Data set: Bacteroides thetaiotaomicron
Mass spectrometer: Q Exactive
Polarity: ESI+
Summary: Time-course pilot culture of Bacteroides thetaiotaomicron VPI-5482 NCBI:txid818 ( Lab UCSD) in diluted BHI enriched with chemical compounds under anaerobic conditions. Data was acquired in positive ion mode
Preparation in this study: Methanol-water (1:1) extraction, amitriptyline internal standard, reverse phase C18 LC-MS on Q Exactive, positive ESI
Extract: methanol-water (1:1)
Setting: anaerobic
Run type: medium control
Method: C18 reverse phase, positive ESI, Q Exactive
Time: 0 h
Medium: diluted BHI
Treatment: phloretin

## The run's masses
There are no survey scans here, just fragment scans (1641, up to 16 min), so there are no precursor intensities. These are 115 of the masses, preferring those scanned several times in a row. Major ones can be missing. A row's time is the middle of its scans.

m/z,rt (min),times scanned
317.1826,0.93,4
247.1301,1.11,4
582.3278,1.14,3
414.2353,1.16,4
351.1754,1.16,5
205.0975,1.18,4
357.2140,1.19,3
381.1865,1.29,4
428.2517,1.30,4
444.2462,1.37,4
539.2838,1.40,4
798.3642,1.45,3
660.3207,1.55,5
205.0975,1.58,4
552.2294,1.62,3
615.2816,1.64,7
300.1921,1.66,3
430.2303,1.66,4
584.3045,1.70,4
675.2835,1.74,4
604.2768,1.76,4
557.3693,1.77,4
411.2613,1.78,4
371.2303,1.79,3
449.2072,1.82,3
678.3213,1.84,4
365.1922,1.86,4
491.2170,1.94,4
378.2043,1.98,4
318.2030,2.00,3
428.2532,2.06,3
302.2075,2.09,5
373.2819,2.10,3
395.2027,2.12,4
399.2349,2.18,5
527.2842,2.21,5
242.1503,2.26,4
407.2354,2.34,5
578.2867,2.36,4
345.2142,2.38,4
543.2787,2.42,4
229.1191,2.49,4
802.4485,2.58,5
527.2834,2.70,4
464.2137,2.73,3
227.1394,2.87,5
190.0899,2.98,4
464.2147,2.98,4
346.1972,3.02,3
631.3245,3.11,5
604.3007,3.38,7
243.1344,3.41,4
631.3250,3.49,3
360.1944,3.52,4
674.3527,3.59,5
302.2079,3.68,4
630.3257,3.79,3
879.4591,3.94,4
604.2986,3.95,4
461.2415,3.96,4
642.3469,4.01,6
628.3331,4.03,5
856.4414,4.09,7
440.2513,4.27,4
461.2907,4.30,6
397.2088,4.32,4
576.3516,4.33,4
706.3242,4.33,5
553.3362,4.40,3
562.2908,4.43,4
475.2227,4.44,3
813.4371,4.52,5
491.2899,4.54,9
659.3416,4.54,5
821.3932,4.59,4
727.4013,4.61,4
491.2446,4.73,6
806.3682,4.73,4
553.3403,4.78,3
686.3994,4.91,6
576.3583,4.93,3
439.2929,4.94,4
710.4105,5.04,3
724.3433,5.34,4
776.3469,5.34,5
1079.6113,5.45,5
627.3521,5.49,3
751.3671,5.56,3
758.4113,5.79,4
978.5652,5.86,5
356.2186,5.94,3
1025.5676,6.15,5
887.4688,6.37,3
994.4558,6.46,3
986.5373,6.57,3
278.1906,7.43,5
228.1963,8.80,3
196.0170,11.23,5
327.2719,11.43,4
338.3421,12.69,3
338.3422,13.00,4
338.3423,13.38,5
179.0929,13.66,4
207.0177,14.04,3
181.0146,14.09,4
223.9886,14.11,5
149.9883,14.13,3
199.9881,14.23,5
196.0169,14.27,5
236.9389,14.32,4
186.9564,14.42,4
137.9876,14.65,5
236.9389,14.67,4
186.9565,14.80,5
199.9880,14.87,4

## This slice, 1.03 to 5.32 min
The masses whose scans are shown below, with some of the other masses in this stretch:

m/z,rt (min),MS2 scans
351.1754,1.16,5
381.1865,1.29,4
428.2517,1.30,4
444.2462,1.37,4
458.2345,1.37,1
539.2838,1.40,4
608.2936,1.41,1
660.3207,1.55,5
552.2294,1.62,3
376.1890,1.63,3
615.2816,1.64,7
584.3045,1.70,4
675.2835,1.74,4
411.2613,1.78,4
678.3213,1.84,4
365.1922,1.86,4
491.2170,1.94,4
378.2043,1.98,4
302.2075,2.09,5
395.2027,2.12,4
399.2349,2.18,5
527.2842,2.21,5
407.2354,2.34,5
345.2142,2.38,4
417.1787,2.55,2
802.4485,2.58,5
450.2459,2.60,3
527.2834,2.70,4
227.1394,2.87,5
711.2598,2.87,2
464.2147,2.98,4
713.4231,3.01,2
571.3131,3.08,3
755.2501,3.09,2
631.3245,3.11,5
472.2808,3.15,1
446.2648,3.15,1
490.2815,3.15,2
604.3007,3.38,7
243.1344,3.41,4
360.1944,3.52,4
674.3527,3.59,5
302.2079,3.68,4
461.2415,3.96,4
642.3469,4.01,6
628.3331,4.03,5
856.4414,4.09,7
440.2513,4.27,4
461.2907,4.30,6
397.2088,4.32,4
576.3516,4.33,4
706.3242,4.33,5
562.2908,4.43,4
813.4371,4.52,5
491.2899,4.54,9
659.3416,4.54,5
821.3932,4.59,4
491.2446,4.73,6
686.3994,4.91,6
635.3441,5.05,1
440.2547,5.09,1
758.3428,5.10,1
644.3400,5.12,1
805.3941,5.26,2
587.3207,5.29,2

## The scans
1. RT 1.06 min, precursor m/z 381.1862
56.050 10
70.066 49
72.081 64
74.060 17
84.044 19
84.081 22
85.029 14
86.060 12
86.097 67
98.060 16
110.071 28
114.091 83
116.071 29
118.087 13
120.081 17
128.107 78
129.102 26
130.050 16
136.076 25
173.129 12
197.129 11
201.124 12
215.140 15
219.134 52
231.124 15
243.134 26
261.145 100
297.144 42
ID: Likely formula C15H28N2O9 ([M+H]+, ion C15H29N2O9+).
Annotated peaks:
m/z 56.050 C3H6N+
m/z 70.066 C4H8N+
m/z 72.081 C4H10N+
m/z 74.060 C3H8NO+
m/z 84.044 C4H6NO+
m/z 84.081 C5H10N+
m/z 85.029 C4H5O2+
m/z 86.060 C4H8NO+
m/z 86.097 C5H12N+
m/z 98.060 C5H8NO+
m/z 114.091 C6H12NO+
m/z 116.071 C5H10NO2+
m/z 118.087 C5H12NO2+
m/z 120.081 C8H10N+
m/z 128.107 C7H14NO+
m/z 129.102 C6H13N2O+
m/z 130.050 C5H8NO3+
m/z 136.076 C8H10NO+
m/z 173.129 C8H17N2O2+
m/z 197.129 C10H17N2O2+
m/z 201.124 C9H17N2O3+
m/z 215.140 C10H19N2O3+
m/z 219.134 C9H19N2O4+
m/z 243.134 C11H19N2O4+
m/z 261.145 C11H21N2O5+
m/z 297.144 C14H21N2O5+

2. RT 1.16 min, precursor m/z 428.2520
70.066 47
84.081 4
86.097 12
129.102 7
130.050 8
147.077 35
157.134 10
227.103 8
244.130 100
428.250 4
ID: Likely formula C19H33N5O6 ([M+H]+, ion C19H34N5O6+). Class: Polypeptides.
Structure candidates for C19H33N5O6 [M+H]+, most likely first:
0.10 CCC(C)C(NC(=O)C(C)N)C(=O)N1CCCC1C(=O)NC(CCC(N)=O)C(=O)O (in silico)
0.07 CC(C)CC(NC(=O)C(C)N)C(=O)N1CCCC1C(=O)NC(CCC(N)=O)C(=O)O (in silico)
0.83 none of these
Annotated peaks:
m/z 70.066 C4H8N+
m/z 84.081 C5H10N+
m/z 86.097 C5H12N+
m/z 129.102 C6H13N2O+
m/z 130.050 C5H8NO3+
m/z 147.077 C5H11N2O3+
m/z 157.134 C8H17N2O+
m/z 227.103 C10H15N2O4+
m/z 244.130 C10H18N3O4+
m/z 428.250 C19H34N5O6+ precursor

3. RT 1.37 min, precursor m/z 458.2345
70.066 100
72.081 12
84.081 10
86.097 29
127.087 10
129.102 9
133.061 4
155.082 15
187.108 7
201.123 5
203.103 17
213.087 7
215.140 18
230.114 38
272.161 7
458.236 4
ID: Low-mass fragments fit 155.082 C7H11N2O2+, 129.102 C6H13N2O+, 127.087 C6H11N2O+, 86.097 C5H12N+, 84.081 C5H10N+, 72.081 C4H10N+, 70.066 C4H8N+. Often a marker: 86.097 (leucine or isoleucine immonium), 70.066 (proline immonium); isomers are possible. No confident formula. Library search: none.

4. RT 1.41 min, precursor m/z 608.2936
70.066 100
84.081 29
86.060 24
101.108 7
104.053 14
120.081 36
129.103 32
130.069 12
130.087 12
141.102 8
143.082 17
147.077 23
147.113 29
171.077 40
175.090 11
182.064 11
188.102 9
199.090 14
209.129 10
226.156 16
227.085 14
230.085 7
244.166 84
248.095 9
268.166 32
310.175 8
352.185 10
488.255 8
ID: Low-mass fragments fit 171.077 C7H11N2O3+, 147.113 C6H15N2O2+, 147.077 C5H11N2O3+, 143.082 C6H11N2O2+, 130.087 C6H12NO2+, 129.103 C6H13N2O+, 120.081 C8H10N+, 101.108 C5H13N2+, 86.060 C4H8NO+, 84.081 C5H10N+, 70.066 C4H8N+. Often a marker: 120.081 (phenylalanine immonium), 84.081 (lysine or pipecolate immonium), 70.066 (proline immonium); isomers are possible. No confident formula. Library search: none.

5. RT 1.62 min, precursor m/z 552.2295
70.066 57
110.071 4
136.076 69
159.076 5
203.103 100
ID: [M+H]+ of C24H33N5O10; a weak lead is CC(NC(=O)C(N)CC(=O)O)C(=O)NC(Cc1ccc(O)cc1)C(=O)N1CCCC1C(=O)NC(CO)C(=O)O or something close to it. Class: Polypeptides.
Structure candidates for C24H33N5O10 [M+H]+, most likely first:
0.24 CC(NC(=O)C(N)CC(=O)O)C(=O)NC(Cc1ccc(O)cc1)C(=O)N1CCCC1C(=O)NC(CO)C(=O)O
0.03 NCC(=O)NC(CCC(=O)O)C(=O)NC(Cc1ccc(O)cc1)C(=O)N1CCCC1C(=O)NC(CO)C(=O)O (in silico)
0.73 none of these
Annotated peaks:
m/z 70.066 C4H8N+
m/z 110.071 C5H8N3+
m/z 136.076 C8H10NO+
m/z 159.076 C6H11N2O3+
m/z 203.103 C8H15N2O4+

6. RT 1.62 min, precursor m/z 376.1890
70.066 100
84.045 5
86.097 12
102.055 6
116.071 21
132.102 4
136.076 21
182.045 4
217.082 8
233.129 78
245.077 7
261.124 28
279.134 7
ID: [M+H]+ of C19H25N3O5; a weak lead is Pro-Tyr-Pro, O=C(NC(Cc1ccc(O)cc1)C(=O)N1CCCC1C(=O)O)C1CCCN1 or something close to it.
Annotated peaks:
m/z 70.066 C4H8N+
m/z 84.045 C4H6NO+
m/z 86.097 C5H12N+
m/z 102.055 C4H8NO2+
m/z 116.071 C5H10NO2+
m/z 132.102 C6H14NO2+
m/z 136.076 C8H10NO+
m/z 182.045 C8H8NO4+
m/z 217.082 C8H13N2O5+
m/z 233.129 C13H17N2O2+
m/z 261.124 C14H17N2O3+
m/z 279.134 C14H19N2O4+ (loss of C5H7NO)

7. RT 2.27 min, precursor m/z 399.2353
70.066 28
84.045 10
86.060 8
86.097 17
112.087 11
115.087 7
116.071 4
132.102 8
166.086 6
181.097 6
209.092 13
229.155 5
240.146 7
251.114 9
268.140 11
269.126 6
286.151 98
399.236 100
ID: Likely magnesium adduct ion: MgC18H35N2O6+.

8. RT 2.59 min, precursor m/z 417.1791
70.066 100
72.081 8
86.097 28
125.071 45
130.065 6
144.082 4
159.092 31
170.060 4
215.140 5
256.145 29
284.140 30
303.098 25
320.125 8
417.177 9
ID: Likely O=C(O)CC(NC(=O)C(Cc1c[nH]c2ccccc12)NC(=O)C1CCCN1)C(=O)O or a close isomer (C20H24N4O6, [M+H]+). Class: Peptidomimetics.
Annotated peaks:
m/z 70.066 C4H8N+
m/z 72.081 C4H10N+
m/z 86.097 C5H12N+
m/z 125.071 C6H9N2O+
m/z 130.065 C9H8N+
m/z 144.082 C10H10N+
m/z 159.092 C10H11N2+
m/z 170.060 C11H8NO+
m/z 215.140 C10H19N2O3+
m/z 256.145 C15H18N3O+
m/z 284.140 C16H18N3O2+
m/z 303.098 C15H15N2O5+
m/z 320.125 C15H18N3O5+ (loss of C5H7NO)
m/z 417.177 C20H25N4O6+ precursor

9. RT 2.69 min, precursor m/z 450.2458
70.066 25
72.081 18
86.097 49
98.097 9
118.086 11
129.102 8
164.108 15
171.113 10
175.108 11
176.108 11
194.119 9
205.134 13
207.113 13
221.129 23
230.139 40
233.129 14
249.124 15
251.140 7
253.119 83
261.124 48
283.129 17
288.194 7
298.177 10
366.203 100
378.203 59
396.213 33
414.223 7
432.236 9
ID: Likely magnesium adduct ion: MgC18H39N4O5Cl+.

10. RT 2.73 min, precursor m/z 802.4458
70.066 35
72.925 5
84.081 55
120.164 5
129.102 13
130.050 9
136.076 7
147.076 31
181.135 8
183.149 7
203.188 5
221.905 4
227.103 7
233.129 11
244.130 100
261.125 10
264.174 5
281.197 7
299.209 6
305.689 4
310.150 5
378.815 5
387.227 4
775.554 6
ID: Likely CC(NC(=O)C(N)CCCCN)C(=O)NC(C(=O)N1CCCC1C(=O)NC(Cc1ccc(O)cc1)C(=O)N1CCCC1C(=O)NC(CCC(N)=O)C(=O)O)C(C)C or a close isomer (C38H59N9O10, [M+H]+). Class: Carboxylic acids and derivatives.
Annotated peaks:
m/z 70.066 C4H8N+
m/z 84.081 C5H10N+
m/z 129.102 C6H13N2O+
m/z 130.050 C5H8NO3+
m/z 136.076 C8H10NO+
m/z 147.076 C5H11N2O3+
m/z 181.135 C10H17N2O+
m/z 183.149 C10H19N2O+
m/z 203.188 C9H23N4O+
m/z 227.103 C10H15N2O4+
m/z 233.129 C13H17N2O2+
m/z 244.130 C10H18N3O4+
m/z 261.125 C14H17N2O3+
m/z 264.174 C19H22N+
m/z 299.209 C14H27N4O3+
m/z 310.150 C12H24NO8+
m/z 387.227 C18H27N8O2+

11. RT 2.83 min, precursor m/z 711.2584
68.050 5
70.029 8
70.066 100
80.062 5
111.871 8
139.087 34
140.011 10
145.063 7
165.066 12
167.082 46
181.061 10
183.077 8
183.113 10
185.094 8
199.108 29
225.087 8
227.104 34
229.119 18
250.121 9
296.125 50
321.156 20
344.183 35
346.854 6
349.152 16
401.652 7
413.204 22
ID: Low-mass fragments fit 167.082 C8H11N2O2+, 139.087 C7H11N2O+, 70.066 C4H8N+, 70.029 C3H4NO+, 68.050 C4H6N+. Often a marker: 70.066 (proline immonium); isomers are possible. Formula candidates: C27H43N4O18+ 0.43. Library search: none.

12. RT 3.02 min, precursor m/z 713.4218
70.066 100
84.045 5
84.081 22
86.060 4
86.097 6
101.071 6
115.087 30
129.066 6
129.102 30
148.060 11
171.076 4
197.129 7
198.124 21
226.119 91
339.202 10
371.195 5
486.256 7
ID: Likely formula C32H56N8O10 ([M+H]+, ion C32H57N8O10+).
Annotated peaks:
m/z 70.066 C4H8N+
m/z 84.045 C4H6NO+
m/z 84.081 C5H10N+
m/z 86.060 C4H8NO+
m/z 86.097 C5H12N+
m/z 101.071 C4H9N2O+
m/z 115.087 C5H11N2O+
m/z 129.066 C5H9N2O2+
m/z 129.102 C6H13N2O+
m/z 148.060 C5H10NO4+
m/z 171.076 C7H11N2O3+
m/z 197.129 C10H17N2O2+
m/z 198.124 C9H16N3O2+
m/z 226.119 C10H16N3O3+
m/z 371.195 C17H23N8O2+
m/z 486.256 C21H36N5O8+

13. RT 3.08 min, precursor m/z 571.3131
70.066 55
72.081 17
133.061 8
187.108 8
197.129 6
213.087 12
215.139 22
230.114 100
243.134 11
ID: Low-mass fragments fit 72.081 C4H10N+, 70.066 C4H8N+. Often a marker: 70.066 (proline immonium); isomers are possible. Formula candidates: C30H43N4O7+ 0.24. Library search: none.

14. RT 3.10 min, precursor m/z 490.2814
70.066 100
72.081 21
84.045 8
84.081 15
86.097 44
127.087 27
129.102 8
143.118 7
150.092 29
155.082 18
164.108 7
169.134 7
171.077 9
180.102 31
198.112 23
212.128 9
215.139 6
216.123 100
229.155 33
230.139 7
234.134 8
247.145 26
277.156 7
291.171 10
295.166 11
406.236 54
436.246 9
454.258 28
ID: Low-mass fragments fit 171.077 C7H11N2O3+, 169.134 C9H17N2O+, 155.082 C7H11N2O2+, 150.092 C9H12NO+, 143.118 C7H15N2O+, 129.102 C6H13N2O+, 127.087 C6H11N2O+, 86.097 C5H12N+, 84.081 C5H10N+, 84.045 C4H6NO+, 72.081 C4H10N+, 70.066 C4H8N+. Often a marker: 86.097 (leucine or isoleucine immonium), 84.081 (lysine or pipecolate immonium), 70.066 (proline immonium); isomers are possible. No confident formula. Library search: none.

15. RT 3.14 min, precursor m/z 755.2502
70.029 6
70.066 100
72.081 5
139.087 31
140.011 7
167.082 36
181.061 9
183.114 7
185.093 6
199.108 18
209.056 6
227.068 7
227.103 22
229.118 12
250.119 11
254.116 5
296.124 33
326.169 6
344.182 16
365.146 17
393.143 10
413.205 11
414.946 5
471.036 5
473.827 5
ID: Best ion formula, uncertain: C27H44N6O17P+.
Annotated peaks:
m/z 70.029 C3H4NO+
m/z 70.066 C4H8N+
m/z 72.081 C4H10N+
m/z 140.011 C2H7NO4P+
m/z 181.061 C8H9N2O3+
m/z 183.114 C7H20O3P+
m/z 185.093 C8H13N2O3+
m/z 199.108 C9H15N2O3+
m/z 227.103 C10H15N2O4+
m/z 250.119 C12H16N3O3+
m/z 254.116 C9H21NO5P+
m/z 296.124 C13H18N3O5+
m/z 344.182 C15H26N3O6+

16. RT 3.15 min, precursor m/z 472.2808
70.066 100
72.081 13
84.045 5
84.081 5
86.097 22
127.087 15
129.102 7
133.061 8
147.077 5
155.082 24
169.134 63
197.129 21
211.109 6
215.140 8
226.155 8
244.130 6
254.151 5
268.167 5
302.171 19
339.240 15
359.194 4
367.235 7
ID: Low-mass fragments fit 169.134 C9H17N2O+, 155.082 C7H11N2O2+, 147.077 C5H11N2O3+, 129.102 C6H13N2O+, 127.087 C6H11N2O+, 86.097 C5H12N+, 84.045 C4H6NO+, 72.081 C4H10N+, 70.066 C4H8N+. Often a marker: 86.097 (leucine or isoleucine immonium), 70.066 (proline immonium); isomers are possible. Formula candidates: C26H38N3O5+ 0.33. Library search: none.

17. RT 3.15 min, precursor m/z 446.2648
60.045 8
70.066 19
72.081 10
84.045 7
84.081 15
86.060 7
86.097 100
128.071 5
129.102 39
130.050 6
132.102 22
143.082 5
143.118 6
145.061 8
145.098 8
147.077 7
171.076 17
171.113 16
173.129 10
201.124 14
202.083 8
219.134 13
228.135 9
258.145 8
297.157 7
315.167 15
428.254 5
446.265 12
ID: Low-mass fragments fit 173.129 C8H17N2O2+, 171.113 C8H15N2O2+, 171.076 C7H11N2O3+, 147.077 C5H11N2O3+, 145.098 C6H13N2O2+, 145.061 C5H9N2O3+, 143.118 C7H15N2O+, 143.082 C6H11N2O2+, 132.102 C6H14NO2+, 130.050 C5H8NO3+, 129.102 C6H13N2O+, 86.097 C5H12N+, 86.060 C4H8NO+, 84.081 C5H10N+, 84.045 C4H6NO+, 72.081 C4H10N+, 70.066 C4H8N+, 60.045 C2H6NO+. Often a marker: 86.097 (leucine or isoleucine immonium), 70.066 (proline immonium); isomers are possible. Formula candidates: C24H36N3O5+ 0.17. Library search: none.

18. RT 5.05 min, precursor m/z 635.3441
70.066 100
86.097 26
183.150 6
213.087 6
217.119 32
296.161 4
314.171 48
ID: Best ion formula, uncertain: C30H47N6O9+.
Annotated peaks:
m/z 70.066 C4H8N+
m/z 86.097 C5H12N+
m/z 183.150 C10H19N2O+
m/z 213.087 C9H13N2O4+
m/z 217.119 C9H17N2O4+
m/z 296.161 C14H22N3O4+
m/z 314.171 C14H24N3O5+

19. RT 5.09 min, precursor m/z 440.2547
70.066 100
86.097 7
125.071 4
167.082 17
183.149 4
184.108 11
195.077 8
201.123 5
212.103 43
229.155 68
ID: Formula candidates: C25H34N3O4+ 0.68. The first would be C25H33N3O4 as [M+H]+. Assuming C25H34N3O4+: assigned ions: 229.155 C11H21N2O3+, 212.103 C9H14N3O3+, 201.123 C9H17N2O3+, 195.077 C9H11N2O3+, 184.108 C8H14N3O2+, 183.149 C10H19N2O+, 167.082 C8H11N2O2+, 125.071 C6H9N2O+, 86.097 C5H12N+, 70.066 C4H8N+. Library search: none.

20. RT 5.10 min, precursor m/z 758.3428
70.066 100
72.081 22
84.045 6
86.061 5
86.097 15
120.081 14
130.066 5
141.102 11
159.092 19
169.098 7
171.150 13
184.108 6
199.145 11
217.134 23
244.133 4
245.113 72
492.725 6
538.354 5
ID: Low-mass fragments fit 171.150 C9H19N2O+, 169.098 C8H13N2O2+, 159.092 C10H11N2+, 141.102 C7H13N2O+, 120.081 C8H10N+, 86.097 C5H12N+, 86.061 C4H8NO+, 84.045 C4H6NO+, 72.081 C4H10N+, 70.066 C4H8N+. Often a marker: 159.092 (tryptophan immonium), 70.066 (proline immonium); isomers are possible. No confident formula. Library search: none.

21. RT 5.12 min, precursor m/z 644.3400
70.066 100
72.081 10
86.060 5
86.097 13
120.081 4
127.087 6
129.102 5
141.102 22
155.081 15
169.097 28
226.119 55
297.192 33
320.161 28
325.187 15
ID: Likely formula C31H45N7O8 ([M+H]+, ion C31H46N7O8+). Class: Polypeptides.
Structure candidates for C31H45N7O8 [M+H]+, most likely first:
0.14 CC(NC(=O)C1CCCN1)C(=O)NCC(=O)NC(C(=O)N1CCCC1C(=O)NCC(=O)NC(Cc1ccccc1)C(=O)O)C(C)C (in silico)
0.86 none of these
Annotated peaks:
m/z 70.066 C4H8N+
m/z 72.081 C4H10N+
m/z 86.060 C4H8NO+
m/z 86.097 C5H12N+
m/z 120.081 C8H10N+
m/z 127.087 C6H11N2O+
m/z 129.102 C6H13N2O+
m/z 141.102 C7H13N2O+
m/z 155.081 C7H11N2O2+
m/z 169.097 C8H13N2O2+
m/z 226.119 C10H16N3O3+
m/z 320.161 C16H22N3O4+

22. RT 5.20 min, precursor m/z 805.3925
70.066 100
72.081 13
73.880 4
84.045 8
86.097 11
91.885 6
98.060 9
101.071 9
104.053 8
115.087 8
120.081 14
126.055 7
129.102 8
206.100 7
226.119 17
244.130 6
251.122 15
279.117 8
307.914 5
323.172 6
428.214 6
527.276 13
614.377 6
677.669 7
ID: Likely formula C37H56N8O10S ([M+H]+, ion C37H57N8O10S+). Class: Polypeptides.
Structure candidates for C37H56N8O10S [M+H]+, most likely first:
0.19 CSCCC(N)C(=O)NC(Cc1ccccc1)C(=O)N1CCCC1C(=O)N1CCCC1C(=O)NC(CCC(N)=O)C(=O)NC(CO)C(=O)NC(C(=O)O)C(C)C (in silico)
0.81 none of these
Annotated peaks:
m/z 70.066 C4H8N+
m/z 72.081 C4H10N+
m/z 84.045 C4H6NO+
m/z 86.097 C5H12N+
m/z 98.060 C5H8NO+
m/z 101.071 C4H9N2O+
m/z 104.053 C4H10NS+
m/z 115.087 C5H11N2O+
m/z 120.081 C8H10N+
m/z 126.055 C6H8NO2+
m/z 129.102 C6H13N2O+
m/z 226.119 C10H16N3O3+
m/z 323.172 C15H23N4O4+

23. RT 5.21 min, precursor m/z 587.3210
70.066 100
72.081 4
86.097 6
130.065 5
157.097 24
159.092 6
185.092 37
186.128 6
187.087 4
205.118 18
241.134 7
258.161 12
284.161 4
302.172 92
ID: The ion is C29H43N6O7+. Class: Polypeptides.
Annotated peaks:
m/z 70.066 C4H8N+
m/z 72.081 C4H10N+
m/z 86.097 C5H12N+
m/z 130.065 C9H8N+
m/z 157.097 C7H13N2O2+
m/z 159.092 C10H11N2+
m/z 185.092 C8H13N2O3+
m/z 186.128 C13H16N+
m/z 187.087 C11H11N2O+
m/z 205.118 C8H17N2O4+
m/z 241.134 C15H17N2O+
m/z 258.161 C15H20N3O+
m/z 284.161 C13H22N3O4+
m/z 302.172 C13H24N3O5+

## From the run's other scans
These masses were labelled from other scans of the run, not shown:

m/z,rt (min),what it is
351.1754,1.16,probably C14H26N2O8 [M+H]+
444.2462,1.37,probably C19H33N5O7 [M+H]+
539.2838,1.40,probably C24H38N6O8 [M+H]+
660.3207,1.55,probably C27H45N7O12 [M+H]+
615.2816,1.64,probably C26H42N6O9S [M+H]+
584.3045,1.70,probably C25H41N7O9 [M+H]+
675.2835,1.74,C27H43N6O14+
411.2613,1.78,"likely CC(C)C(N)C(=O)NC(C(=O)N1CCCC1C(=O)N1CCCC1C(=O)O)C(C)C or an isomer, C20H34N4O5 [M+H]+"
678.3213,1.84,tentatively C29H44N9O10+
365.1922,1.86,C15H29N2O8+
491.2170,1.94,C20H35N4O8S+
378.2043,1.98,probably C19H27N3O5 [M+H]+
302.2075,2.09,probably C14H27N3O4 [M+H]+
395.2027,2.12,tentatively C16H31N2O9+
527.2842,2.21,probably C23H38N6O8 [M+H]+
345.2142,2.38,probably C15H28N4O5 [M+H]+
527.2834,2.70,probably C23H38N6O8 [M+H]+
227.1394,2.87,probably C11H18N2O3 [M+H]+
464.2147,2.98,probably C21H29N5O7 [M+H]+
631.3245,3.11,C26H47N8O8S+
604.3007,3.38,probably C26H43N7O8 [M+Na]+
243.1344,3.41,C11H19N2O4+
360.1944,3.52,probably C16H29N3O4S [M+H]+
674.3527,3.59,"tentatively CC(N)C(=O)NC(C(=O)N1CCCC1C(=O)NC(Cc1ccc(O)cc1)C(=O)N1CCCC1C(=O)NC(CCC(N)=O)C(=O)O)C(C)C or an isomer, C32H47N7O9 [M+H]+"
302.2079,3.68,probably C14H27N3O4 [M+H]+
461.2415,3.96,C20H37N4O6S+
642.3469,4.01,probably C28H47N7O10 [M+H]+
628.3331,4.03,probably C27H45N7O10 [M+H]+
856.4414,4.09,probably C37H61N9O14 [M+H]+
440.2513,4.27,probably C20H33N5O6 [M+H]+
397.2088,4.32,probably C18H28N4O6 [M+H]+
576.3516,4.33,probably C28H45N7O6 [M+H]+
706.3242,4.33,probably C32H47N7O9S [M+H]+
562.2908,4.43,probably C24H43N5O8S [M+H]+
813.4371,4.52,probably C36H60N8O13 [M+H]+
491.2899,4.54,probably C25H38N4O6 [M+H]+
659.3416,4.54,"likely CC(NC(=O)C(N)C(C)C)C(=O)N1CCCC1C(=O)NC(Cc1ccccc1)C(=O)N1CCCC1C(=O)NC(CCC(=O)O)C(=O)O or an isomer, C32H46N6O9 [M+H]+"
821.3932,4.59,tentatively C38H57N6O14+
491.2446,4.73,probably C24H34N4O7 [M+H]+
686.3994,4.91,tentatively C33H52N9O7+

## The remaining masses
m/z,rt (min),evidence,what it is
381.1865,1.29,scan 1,probably C15H28N2O9 [M+H]+
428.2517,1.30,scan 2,probably C19H33N5O6 [M+H]+
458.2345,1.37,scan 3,no label
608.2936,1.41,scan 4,no label
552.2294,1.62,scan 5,"tentatively CC(NC(=O)C(N)CC(=O)O)C(=O)NC(Cc1ccc(O)cc1)C(=O)N1CCCC1C(=O)NC(CO)C(=O)O or an isomer, C24H33N5O10 [M+H]+"
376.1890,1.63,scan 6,"tentatively Pro-Tyr-Pro or an isomer, C19H25N3O5 [M+H]+"
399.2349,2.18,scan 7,probably a magnesium adduct ion
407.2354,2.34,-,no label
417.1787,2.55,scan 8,"likely O=C(O)CC(NC(=O)C(Cc1c[nH]c2ccccc12)NC(=O)C1CCCN1)C(=O)O or an isomer, C20H24N4O6 [M+H]+"
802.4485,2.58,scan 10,"likely CC(NC(=O)C(N)CCCCN)C(=O)NC(C(=O)N1CCCC1C(=O)NC(Cc1ccc(O)cc1)C(=O)N1CCCC1C(=O)NC(CCC(N)=O)C(=O)O)C(C)C or an isomer, C38H59N9O10 [M+H]+"
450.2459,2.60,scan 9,probably a magnesium adduct ion
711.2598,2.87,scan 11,no label
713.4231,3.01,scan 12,probably C32H56N8O10 [M+H]+
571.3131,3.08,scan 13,no label
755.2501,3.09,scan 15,tentatively C27H44N6O17P+
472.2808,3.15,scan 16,no label
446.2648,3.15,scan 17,no label
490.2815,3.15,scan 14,no label
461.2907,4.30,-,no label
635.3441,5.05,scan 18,tentatively C30H47N6O9+
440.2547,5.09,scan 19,no label
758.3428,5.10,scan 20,no label
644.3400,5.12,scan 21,probably C31H45N7O8 [M+H]+
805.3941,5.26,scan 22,probably C37H56N8O10S [M+H]+
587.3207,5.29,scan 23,C29H43N6O7+